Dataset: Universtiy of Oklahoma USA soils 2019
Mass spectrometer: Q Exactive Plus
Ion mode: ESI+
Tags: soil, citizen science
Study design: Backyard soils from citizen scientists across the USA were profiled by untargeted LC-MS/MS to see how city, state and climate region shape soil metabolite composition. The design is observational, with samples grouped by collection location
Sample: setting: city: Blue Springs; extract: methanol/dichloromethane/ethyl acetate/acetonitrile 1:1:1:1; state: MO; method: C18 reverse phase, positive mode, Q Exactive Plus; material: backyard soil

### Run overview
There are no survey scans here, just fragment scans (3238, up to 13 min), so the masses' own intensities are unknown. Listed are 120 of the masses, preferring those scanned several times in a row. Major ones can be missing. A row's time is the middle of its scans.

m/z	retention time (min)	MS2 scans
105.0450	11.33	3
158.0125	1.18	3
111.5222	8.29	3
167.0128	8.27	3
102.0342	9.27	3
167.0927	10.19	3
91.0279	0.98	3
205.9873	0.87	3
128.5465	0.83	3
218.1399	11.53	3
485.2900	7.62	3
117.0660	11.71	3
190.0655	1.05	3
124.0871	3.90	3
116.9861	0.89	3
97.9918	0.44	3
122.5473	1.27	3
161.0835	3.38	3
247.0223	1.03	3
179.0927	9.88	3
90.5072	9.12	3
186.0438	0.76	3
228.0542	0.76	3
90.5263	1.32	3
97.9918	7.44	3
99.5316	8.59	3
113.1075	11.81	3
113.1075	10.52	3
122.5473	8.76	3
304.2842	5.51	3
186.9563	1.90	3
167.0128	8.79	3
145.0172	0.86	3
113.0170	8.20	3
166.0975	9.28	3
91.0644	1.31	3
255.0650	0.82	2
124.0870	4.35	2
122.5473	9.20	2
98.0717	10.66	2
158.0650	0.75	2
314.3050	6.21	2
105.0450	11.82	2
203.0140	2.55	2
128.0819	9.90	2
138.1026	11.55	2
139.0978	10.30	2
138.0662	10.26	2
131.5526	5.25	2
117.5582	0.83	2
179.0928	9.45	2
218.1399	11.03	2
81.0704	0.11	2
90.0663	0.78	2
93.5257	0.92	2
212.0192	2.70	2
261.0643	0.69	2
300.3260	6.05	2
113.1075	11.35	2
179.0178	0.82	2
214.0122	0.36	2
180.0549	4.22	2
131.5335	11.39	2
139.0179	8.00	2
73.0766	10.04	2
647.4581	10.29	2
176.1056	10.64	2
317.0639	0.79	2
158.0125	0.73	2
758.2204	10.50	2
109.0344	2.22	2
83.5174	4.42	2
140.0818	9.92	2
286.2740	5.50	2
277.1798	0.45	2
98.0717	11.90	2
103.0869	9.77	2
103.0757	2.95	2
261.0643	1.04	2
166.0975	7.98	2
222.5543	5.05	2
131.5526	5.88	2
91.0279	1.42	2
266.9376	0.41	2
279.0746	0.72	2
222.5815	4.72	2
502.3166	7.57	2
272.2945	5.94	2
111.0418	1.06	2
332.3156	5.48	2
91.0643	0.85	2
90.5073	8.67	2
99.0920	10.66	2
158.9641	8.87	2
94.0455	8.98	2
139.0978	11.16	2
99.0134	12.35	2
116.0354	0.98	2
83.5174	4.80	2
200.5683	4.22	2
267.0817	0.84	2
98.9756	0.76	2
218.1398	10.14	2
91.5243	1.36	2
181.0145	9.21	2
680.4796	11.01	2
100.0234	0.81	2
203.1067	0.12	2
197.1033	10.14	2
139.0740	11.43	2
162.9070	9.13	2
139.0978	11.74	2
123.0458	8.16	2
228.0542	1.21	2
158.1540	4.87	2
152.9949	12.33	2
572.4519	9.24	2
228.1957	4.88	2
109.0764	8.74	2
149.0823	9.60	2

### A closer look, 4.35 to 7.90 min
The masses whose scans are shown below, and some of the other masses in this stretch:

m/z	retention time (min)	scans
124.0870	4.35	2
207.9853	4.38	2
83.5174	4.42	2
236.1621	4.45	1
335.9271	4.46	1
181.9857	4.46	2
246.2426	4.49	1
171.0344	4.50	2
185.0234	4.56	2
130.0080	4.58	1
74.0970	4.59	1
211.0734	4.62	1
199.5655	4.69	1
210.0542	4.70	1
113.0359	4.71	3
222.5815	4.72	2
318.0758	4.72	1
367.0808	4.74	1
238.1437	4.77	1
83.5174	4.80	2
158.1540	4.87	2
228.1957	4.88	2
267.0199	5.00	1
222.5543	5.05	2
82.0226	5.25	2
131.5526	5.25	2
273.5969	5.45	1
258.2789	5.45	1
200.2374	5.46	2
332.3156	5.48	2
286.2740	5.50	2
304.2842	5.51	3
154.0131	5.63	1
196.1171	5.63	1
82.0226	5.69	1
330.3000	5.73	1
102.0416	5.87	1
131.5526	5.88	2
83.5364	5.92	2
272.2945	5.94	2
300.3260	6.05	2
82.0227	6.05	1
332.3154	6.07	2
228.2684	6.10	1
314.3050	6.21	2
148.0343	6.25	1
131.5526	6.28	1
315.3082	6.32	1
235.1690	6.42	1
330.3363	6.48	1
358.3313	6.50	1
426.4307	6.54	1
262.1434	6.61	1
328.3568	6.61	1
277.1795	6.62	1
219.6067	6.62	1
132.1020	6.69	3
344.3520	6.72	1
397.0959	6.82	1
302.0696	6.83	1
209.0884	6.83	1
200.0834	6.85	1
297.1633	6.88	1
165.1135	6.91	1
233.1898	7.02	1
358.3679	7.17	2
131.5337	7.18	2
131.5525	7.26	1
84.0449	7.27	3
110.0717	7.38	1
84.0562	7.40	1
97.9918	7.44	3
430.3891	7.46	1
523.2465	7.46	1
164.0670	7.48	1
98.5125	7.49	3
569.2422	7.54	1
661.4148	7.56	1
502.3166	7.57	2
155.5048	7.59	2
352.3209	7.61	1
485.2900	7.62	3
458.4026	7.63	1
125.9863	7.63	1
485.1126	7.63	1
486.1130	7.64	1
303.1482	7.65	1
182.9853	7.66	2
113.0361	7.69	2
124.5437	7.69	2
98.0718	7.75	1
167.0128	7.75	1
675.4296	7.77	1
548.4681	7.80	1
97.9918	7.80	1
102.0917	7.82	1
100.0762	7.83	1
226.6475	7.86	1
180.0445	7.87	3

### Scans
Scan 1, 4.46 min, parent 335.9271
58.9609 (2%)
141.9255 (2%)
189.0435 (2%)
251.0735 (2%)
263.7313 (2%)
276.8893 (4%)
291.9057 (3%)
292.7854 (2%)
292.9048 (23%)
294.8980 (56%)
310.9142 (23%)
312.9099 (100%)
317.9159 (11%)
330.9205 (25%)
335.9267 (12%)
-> Likely inorganic or metal-containing ion. (p = 0.80)

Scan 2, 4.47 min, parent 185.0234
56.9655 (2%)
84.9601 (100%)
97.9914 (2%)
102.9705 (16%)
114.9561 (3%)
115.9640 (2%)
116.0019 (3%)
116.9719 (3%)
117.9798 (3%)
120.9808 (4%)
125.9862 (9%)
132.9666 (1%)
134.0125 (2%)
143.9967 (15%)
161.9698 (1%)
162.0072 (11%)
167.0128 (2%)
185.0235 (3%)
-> Likely calcium adduct ion: CaC5H9N2O3+. (p = 0.93)

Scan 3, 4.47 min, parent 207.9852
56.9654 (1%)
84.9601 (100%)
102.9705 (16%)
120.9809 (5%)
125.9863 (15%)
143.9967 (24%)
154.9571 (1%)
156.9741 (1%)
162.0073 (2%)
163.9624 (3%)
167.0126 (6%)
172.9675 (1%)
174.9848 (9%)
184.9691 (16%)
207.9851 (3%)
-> Likely inorganic or metal-containing ion. (p = 0.80)

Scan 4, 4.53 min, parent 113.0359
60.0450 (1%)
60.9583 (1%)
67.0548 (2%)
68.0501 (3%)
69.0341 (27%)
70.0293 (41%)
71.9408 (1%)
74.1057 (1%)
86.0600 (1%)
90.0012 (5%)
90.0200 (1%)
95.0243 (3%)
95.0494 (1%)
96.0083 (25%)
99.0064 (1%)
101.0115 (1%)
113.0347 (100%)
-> Tentatively Uracil, O=c1cc[nH]c(=O)[nH]1 (C4H4N2O2, [M+H]+). (p = 0.52).
Chance of each structure for C4H4N2O2 [M+H]+: 0.52 Uracil, O=c1cc[nH]c(=O)[nH]1; 0.48 other

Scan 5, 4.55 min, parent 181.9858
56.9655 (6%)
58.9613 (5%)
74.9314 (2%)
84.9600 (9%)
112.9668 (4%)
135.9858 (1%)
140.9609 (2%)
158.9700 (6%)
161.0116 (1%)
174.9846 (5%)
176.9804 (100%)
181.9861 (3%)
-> Likely inorganic or metal-containing ion. (p = 0.80)

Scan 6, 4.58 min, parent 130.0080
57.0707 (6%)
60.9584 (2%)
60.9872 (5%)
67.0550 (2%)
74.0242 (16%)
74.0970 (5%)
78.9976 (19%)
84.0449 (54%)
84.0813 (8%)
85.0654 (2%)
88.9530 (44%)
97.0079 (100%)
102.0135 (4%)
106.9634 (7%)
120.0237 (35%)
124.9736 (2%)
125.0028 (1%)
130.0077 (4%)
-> Not annotated.

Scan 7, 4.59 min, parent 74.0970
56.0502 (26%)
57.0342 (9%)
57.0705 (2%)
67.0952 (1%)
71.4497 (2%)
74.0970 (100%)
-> Best ion formula, uncertain: C4H12N+.

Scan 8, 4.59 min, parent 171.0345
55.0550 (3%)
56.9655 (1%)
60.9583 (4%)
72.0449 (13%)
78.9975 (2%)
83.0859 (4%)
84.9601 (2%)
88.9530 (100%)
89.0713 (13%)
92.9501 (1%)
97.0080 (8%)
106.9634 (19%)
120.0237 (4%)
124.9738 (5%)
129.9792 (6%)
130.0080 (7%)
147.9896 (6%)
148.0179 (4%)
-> Unknown.

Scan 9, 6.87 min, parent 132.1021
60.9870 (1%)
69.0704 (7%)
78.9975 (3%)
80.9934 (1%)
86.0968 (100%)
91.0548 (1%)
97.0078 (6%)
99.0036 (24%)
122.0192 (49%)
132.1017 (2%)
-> Fragments: 86.0968 C5H12N+, 69.0704 C5H9+. Ion C6H14NO2+, likely [M+H]+ of C6H13NO2; structure open. (p = 0.99). Likely class: Carboxylic acids and derivatives.
Chance of each structure for C6H13NO2 [M+H]+: 0.30 Leucine, CC(C)CC(N)C(=O)O; 0.13 Isoleucine, CCC(C)C(N)C(=O)O; 0.03 Norleucine, CCCCC(N)C(=O)O; 0.54 other

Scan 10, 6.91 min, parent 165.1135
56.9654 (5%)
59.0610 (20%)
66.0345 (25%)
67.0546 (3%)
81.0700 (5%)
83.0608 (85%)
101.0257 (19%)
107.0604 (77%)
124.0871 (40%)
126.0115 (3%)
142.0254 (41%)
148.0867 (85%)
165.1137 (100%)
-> Composition C8H13N4+; not identified further. (p = 1.00)

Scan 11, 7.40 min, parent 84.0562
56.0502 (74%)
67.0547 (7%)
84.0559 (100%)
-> Best ion formula, uncertain: C3H6N3+. A better scan would help confirm this.

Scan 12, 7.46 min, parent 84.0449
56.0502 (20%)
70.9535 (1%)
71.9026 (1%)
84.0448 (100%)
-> Composition C4H6NO+; not identified further. A better scan would help confirm this. (p = 0.98)

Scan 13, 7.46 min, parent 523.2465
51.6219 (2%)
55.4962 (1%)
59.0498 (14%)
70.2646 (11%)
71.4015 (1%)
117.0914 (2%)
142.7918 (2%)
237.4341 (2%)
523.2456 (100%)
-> Best ion formula, uncertain: C29H40KO6+. Another ion of the same compound would help confirm this.

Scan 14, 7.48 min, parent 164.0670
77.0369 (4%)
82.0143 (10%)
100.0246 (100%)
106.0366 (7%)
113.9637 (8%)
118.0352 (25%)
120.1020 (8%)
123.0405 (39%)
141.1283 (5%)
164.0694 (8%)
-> Likely magnesium adduct ion: MgC6H10N3O+. (p = 0.56)

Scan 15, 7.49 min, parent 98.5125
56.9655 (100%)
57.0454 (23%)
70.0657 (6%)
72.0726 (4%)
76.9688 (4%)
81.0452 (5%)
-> Not annotated.

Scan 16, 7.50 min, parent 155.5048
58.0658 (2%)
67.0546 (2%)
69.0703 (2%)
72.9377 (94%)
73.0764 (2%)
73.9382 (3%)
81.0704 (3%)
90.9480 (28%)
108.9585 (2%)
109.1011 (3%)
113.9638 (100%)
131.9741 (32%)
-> Likely inorganic or metal-containing ion. (p = 0.80)

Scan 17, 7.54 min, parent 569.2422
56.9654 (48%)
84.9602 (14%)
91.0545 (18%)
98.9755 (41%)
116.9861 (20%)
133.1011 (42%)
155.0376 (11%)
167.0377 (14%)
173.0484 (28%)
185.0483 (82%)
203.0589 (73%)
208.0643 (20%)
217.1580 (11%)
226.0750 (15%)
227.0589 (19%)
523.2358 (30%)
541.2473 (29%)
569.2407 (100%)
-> Mass differences fit CO to 541.2473, CH2O2 to 523.2358. Fragments with one fitting formula: 133.1011 C10H13+, 91.0545 C7H7+. Possible markers: 91.0545 (benzyl or tropylium).

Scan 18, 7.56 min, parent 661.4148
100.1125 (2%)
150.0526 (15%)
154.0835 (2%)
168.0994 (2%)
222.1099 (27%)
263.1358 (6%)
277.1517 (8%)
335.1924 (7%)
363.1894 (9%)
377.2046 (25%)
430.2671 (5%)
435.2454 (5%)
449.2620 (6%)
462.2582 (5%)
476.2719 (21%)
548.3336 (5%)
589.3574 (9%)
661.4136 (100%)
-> Assigned product ions: 476.2719 C23H39N3NaO6+, 430.2671 C22H37N3NaO4+, 168.0994 C7H15NNaO2+, 150.0526 C6H9NNaO2+, 100.1125 C6H14N+. Ion C33H58N4NaO8+, likely [M+Na]+ of C33H58N4O8; structure open. (p = 0.87). Likely class: Peptidomimetics.
Chance of each structure for C33H58N4O8 [M+Na]+: 0.16 Sporidesmolide-I, CC(C)CC1N=C(O)C(C(C)C)N=C(O)C(C(C)C)OC(=O)C(CC(C)C)N(C)C(=O)C(C(C)C)N=C(O)C(C(C)C)OC1=O; 0.14 CC(C)CC1NC(=O)C(C(C)C)NC(=O)CC(C)COC(=O)C(CC(C)C)N(C)C(=O)C(C(C)C)NC(=O)C(C(C)C)OC1=O; 0.70 other

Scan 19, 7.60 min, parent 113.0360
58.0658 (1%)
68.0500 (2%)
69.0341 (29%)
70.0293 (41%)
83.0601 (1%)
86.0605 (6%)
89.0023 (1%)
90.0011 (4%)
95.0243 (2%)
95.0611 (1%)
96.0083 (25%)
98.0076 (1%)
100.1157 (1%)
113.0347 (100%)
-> Fragments: 96.0083 C4H2NO2+, 95.0243 C4H3N2O+, 70.0293 C3H4NO+. Tentatively Uracil, O=c1cc[nH]c(=O)[nH]1 (C4H4N2O2, [M+H]+). (p = 0.52).
Chance of each structure for C4H4N2O2 [M+H]+: 0.52 Uracil, O=c1cc[nH]c(=O)[nH]1; 0.48 other

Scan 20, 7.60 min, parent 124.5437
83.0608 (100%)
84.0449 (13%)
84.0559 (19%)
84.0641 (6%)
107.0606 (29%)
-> No confident match or formula.

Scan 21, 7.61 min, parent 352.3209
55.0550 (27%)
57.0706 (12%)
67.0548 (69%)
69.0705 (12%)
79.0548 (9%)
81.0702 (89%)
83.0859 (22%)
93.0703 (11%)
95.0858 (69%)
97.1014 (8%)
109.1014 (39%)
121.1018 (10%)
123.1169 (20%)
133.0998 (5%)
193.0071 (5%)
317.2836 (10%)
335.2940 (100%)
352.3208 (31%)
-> Ion C22H42NO2+, likely [M+NH4]+ of C22H38O2; structure open. (p = 0.90) Likely class: Fatty Acyls.

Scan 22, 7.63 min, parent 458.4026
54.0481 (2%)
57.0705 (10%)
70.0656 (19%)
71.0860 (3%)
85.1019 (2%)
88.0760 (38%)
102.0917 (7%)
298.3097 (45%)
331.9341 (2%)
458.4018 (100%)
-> Formula candidates: C27H56NO2S+ 0.20. Fragments with one fitting formula: 88.0760 C4H10NO+, 85.1019 C6H13+, 71.0860 C5H11+, 70.0656 C4H8N+, 57.0705 C4H9+. Possible markers: 70.0656 (proline immonium).

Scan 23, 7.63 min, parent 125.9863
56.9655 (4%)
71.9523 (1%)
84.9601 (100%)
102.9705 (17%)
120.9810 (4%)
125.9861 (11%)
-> Likely calcium adduct ion: CaC3H4NO2+. (p = 0.65)

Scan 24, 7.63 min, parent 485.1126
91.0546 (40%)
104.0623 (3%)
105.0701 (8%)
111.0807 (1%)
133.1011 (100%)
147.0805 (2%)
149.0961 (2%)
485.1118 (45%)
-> Formula candidates: C17H25O16+ 0.48. Fragments with one fitting formula: 133.1011 C10H13+, 105.0701 C8H9+, 91.0546 C7H7+. Possible markers: 91.0546 (benzyl or tropylium).

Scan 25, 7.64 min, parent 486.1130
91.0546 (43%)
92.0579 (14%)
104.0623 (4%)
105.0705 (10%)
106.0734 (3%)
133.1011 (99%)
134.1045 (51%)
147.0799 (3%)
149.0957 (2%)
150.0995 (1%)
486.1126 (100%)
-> Fragments with one fitting formula: 133.1011 C10H13+, 105.0705 C8H9+, 91.0546 C7H7+. Possible markers: 91.0546 (benzyl or tropylium).

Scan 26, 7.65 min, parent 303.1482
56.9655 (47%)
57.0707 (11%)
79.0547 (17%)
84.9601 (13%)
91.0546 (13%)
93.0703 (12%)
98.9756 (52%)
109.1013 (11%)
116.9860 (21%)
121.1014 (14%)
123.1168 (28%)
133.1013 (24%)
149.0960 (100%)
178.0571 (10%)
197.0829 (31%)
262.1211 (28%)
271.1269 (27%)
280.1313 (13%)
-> Fragments with one fitting formula: 133.1013 C10H13+, 123.1168 C9H15+, 121.1014 C9H13+, 91.0546 C7H7+, 79.0547 C6H7+.

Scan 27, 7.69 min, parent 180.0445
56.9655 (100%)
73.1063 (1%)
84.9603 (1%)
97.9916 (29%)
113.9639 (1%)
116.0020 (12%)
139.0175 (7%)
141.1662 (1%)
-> Likely calcium adduct ion: CaC6H10N3O+. (p = 0.94)

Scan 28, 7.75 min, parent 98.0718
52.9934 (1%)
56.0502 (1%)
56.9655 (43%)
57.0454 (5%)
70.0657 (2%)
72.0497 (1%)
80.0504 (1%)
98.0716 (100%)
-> Best ion formula, uncertain: C4H8N3+. This spectrum alone may not be enough to confirm it.

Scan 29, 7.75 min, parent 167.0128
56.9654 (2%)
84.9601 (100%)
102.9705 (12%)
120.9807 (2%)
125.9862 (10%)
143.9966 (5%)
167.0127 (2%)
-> Likely calcium adduct ion: CaC5H7N2O2+. (p = 0.89)

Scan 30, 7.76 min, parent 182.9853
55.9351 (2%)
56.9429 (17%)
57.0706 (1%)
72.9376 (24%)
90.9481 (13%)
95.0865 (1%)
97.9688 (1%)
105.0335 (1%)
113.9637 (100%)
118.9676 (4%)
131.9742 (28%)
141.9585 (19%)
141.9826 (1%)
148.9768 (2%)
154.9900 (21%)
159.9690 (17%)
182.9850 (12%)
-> Likely inorganic or metal-containing ion. (p = 0.80)

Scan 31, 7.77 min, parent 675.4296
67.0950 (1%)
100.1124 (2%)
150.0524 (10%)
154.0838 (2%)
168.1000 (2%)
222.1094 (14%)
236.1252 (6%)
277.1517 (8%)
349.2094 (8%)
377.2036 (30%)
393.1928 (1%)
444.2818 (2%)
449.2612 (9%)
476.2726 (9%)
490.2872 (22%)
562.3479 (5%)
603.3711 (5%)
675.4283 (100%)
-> Fragments: 490.2872 C24H41N3NaO6+, 476.2726 C23H39N3NaO6+, 150.0524 C6H9NNaO2+. Best ion formula, uncertain: C34H60N4NaO8+. (p = 0.51)

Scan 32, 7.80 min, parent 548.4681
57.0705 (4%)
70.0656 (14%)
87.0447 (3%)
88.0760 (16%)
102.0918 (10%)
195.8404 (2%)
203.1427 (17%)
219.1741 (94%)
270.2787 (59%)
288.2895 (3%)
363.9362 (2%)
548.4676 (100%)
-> Formula candidates: C34H62NO4+ 0.87. Fragments with one fitting formula: 102.0918 C5H12NO+, 88.0760 C4H10NO+, 70.0656 C4H8N+.

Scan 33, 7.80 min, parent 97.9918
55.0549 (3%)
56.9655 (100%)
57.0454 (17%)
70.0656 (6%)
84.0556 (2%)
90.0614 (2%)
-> Likely inorganic or metal-containing ion. (p = 0.80)

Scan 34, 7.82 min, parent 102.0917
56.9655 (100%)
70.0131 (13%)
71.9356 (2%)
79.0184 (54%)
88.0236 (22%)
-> Best ion formula, uncertain: C5H12NO+. This spectrum alone may not be enough to confirm it. Some main peaks are unassigned, so the spectrum may be mixed.

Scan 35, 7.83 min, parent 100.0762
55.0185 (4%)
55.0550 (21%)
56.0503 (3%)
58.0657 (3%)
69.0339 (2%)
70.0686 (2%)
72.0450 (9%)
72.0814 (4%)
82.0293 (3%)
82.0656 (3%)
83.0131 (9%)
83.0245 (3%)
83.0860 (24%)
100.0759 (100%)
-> Fragment formulas: 82.0656 C5H8N+, 72.0814 C4H10N+, 72.0450 C3H6NO+, 56.0503 C3H6N+, 55.0550 C4H7+, 55.0185 C3H3O+. Composition C5H10NO+; not identified further. (p = 1.00)

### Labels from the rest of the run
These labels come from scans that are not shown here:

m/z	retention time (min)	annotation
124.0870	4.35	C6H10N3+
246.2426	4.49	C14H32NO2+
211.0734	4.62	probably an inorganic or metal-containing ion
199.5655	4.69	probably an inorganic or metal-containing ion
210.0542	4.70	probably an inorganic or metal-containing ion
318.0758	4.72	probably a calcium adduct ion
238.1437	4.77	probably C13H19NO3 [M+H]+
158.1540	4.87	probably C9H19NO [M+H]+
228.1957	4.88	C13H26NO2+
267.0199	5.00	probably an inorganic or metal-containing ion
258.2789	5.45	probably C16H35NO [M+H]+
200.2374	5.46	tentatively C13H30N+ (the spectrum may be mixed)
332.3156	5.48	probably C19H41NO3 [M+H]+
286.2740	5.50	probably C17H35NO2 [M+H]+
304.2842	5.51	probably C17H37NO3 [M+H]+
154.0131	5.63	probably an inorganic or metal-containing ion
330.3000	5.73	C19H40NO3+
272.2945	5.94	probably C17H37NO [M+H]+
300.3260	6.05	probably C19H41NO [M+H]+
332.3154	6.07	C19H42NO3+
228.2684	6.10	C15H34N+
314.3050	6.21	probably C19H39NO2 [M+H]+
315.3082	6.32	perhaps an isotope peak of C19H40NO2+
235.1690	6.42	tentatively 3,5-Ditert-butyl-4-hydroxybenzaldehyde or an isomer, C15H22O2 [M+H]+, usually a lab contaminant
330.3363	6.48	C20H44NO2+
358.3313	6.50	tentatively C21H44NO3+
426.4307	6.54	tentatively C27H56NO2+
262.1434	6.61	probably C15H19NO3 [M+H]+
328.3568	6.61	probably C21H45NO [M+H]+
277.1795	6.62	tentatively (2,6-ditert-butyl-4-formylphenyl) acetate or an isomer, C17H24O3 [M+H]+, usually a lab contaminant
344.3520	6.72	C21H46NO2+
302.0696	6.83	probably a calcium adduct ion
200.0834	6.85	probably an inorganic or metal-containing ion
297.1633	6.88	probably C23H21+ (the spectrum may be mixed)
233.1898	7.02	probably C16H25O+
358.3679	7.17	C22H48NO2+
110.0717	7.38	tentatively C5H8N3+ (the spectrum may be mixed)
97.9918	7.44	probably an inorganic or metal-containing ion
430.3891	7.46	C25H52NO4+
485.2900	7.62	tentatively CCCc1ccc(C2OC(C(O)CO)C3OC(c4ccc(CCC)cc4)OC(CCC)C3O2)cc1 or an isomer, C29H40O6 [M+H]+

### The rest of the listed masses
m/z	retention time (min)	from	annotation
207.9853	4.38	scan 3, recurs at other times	probably an inorganic or metal-containing ion (perhaps background, or a peak's tail)
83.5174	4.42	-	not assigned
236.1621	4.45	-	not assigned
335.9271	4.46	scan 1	probably an inorganic or metal-containing ion
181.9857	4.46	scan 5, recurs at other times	probably an inorganic or metal-containing ion (perhaps background, or a peak's tail)
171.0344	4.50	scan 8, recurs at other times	not assigned (perhaps background, or a peak's tail)
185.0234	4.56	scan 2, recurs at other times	probably a calcium adduct ion (perhaps background, or a peak's tail)
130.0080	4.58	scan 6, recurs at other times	not assigned (perhaps background, or a peak's tail)
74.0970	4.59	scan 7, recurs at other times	tentatively C4H12N+ (perhaps background, or a peak's tail)
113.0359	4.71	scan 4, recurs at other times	tentatively Uracil, C4H4N2O2 [M+H]+ (perhaps background, or a peak's tail)
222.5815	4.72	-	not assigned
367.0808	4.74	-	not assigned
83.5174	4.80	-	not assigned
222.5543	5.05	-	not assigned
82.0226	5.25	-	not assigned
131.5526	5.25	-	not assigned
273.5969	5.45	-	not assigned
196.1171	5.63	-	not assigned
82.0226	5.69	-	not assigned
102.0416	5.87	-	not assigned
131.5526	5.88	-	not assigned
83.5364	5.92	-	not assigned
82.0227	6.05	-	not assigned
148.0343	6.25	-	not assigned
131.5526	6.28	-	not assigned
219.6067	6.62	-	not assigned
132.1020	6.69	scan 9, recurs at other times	probably C6H13NO2 [M+H]+ (perhaps background, or a peak's tail)
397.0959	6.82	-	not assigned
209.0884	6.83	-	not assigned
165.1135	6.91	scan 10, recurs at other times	C8H13N4+ (perhaps background, or a peak's tail)
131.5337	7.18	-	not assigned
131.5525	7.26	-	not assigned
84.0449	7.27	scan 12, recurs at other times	probably C4H6NO+ (perhaps background, or a peak's tail)
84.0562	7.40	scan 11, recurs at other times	tentatively C3H6N3+ (perhaps background, or a peak's tail)
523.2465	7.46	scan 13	tentatively C29H40KO6+
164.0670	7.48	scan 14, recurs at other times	probably a magnesium adduct ion (perhaps background, or a peak's tail)
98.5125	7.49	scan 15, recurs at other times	not assigned (perhaps background, or a peak's tail)
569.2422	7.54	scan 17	not assigned
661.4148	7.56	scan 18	probably C33H58N4O8 [M+Na]+
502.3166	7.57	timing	probably [M+NH4]+ of the molecule that gives 485.2900 (C29H40O6)
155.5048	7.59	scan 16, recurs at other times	probably an inorganic or metal-containing ion (perhaps background, or a peak's tail)
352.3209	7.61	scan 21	probably C22H38O2 [M+NH4]+
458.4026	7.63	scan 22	not assigned
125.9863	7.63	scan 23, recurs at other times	probably a calcium adduct ion (perhaps background, or a peak's tail)
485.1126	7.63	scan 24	not assigned
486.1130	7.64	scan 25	not assigned
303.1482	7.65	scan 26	not assigned
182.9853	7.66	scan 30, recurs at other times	probably an inorganic or metal-containing ion (perhaps background, or a peak's tail)
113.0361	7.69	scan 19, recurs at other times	tentatively Uracil, C4H4N2O2 [M+H]+ (perhaps background, or a peak's tail)
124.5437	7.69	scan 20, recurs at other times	not assigned (perhaps background, or a peak's tail)
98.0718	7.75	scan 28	tentatively C4H8N3+
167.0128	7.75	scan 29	probably a calcium adduct ion
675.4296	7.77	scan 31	tentatively C34H60N4NaO8+
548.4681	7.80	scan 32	not assigned
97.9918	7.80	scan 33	probably an inorganic or metal-containing ion
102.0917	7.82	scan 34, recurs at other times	tentatively C5H12NO+ (the spectrum may be mixed) (perhaps background, or a peak's tail)
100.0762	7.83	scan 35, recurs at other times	C5H10NO+ (perhaps background, or a peak's tail)
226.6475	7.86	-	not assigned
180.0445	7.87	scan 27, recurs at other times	probably a calcium adduct ion (perhaps background, or a peak's tail)

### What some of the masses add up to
- At 7.62 min, 2 masses probably come from one molecule, tentatively CCCc1ccc(C2OC(C(O)CO)C3OC(c4ccc(CCC)cc4)OC(CCC)C3O2)cc1 or an isomer (C29H40O6): 485.2900 [M+H]+ and 502.3166 [M+NH4]+.